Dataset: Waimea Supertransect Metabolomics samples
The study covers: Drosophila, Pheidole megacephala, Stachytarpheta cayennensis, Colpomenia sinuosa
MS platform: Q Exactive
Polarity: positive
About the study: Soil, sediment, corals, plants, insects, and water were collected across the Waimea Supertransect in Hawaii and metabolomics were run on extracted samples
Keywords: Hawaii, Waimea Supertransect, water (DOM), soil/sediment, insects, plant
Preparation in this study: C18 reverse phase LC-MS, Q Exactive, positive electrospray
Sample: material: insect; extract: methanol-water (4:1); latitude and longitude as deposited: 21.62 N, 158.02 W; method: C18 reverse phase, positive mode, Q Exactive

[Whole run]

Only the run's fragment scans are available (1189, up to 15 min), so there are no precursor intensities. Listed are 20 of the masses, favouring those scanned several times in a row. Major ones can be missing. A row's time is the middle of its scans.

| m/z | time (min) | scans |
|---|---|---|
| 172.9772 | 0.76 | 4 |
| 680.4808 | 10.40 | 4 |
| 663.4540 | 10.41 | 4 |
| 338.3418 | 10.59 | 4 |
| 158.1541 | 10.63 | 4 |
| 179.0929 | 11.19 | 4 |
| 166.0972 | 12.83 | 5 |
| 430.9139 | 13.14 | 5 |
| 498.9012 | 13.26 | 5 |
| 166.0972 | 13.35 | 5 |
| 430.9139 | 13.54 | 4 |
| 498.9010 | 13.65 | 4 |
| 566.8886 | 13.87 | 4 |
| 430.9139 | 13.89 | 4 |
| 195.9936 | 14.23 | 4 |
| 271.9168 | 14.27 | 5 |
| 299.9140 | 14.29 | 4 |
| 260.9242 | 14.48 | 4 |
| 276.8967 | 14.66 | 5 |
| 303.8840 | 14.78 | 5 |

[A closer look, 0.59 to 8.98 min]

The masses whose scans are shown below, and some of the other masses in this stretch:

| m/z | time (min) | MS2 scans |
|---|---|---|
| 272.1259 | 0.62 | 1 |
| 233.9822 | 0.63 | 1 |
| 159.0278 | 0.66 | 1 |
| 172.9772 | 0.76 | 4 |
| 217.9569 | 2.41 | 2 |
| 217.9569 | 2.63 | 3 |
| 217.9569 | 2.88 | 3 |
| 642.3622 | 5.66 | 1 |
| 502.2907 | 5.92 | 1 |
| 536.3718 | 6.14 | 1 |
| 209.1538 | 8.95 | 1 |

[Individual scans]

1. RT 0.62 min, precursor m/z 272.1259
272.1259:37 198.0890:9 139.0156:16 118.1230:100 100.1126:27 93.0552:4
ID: Composition C9H23NO6P+; not identified further. Likely class: Glycerophospholipids. This ion alone may not settle the call.
Assigned peaks:
- 93.0552 C3H9O3+ loss of C6H14NO3P
- 100.1126 C6H14N+ loss of C3H9O6P
- 118.1230 C6H16NO+ loss of C3H7O5P
- 139.0156 C3H8O4P+ loss of C6H15NO2
- 198.0890 C6H17NO4P+ loss of C3H6O2
- 272.1259 C9H23NO6P+ precursor

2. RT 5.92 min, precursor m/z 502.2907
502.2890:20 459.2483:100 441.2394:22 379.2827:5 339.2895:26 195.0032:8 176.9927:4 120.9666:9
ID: [M+Na]+ of LPE 18:1, C23H46NO7P; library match, given at the level the spectrum supports. Double-bond position and branching are not determined. Belongs to lysophosphatidylethanolamine.
Assigned peaks:
- 176.9927 C3H7NaO5P+
- 195.0032 C3H9NaO6P+
- 339.2895 C19H40NaO3+ loss of C4H6NO4P
- 379.2827 C21H40NaO4+ loss of C2H6NO3P
- 441.2394 C21H39NaO6P+ loss of C2H7NO
- 502.2890 C23H46NNaO7P+ precursor

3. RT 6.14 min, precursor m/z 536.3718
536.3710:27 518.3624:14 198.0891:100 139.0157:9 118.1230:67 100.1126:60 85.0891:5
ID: C27H55NO7P+; most likely C27H55NO7P as [M]+. No structure assigned. Likely class: Glycerophospholipids.
Assigned peaks:
- 100.1126 C6H14N+
- 118.1230 C6H16NO+
- 139.0157 C3H8O4P+
- 198.0891 C6H17NO4P+
- 518.3624 C27H53NO6P+ loss of H2O
- 536.3710 C27H55NO7P+ precursor
Structure candidates for C27H55NO7P [M]+, most likely first:
- 0.14 CCCCCCCCC=CCCCCCCCC(=O)OCC(O)COP(=O)(O)OCCC[N+](C)(C)C (in silico)
- 0.86 something else

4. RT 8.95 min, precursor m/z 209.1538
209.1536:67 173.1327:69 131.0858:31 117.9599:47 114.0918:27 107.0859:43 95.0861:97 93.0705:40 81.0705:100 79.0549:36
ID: Composition C13H21O2+; not identified further.
Assigned peaks:
- 79.0549 C6H7+ loss of C7H14O2
- 81.0705 C6H9+ loss of C7H12O2
- 93.0705 C7H9+ loss of C6H12O2
- 95.0861 C7H11+ loss of C6H10O2
- 107.0859 C8H11+ loss of C5H10O2
- 131.0858 C10H11+
- 173.1327 C13H17+ loss of 2 H2O
- 209.1536 C13H21O2+ precursor

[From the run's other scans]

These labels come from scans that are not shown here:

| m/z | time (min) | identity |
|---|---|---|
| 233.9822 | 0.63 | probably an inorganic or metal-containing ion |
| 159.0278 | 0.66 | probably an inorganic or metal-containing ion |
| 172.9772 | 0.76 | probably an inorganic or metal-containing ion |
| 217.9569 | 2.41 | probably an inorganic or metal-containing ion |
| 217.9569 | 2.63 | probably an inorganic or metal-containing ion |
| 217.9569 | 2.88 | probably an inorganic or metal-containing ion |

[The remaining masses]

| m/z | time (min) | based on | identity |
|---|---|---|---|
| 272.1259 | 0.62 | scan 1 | probably C9H23NO6P+ |
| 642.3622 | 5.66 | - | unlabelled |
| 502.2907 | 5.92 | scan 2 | putatively LPE 18:1, C23H46NO7P [M+Na]+ |
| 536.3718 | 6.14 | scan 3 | probably C27H55NO7P [M]+ |
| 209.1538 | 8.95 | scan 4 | C13H21O2+ |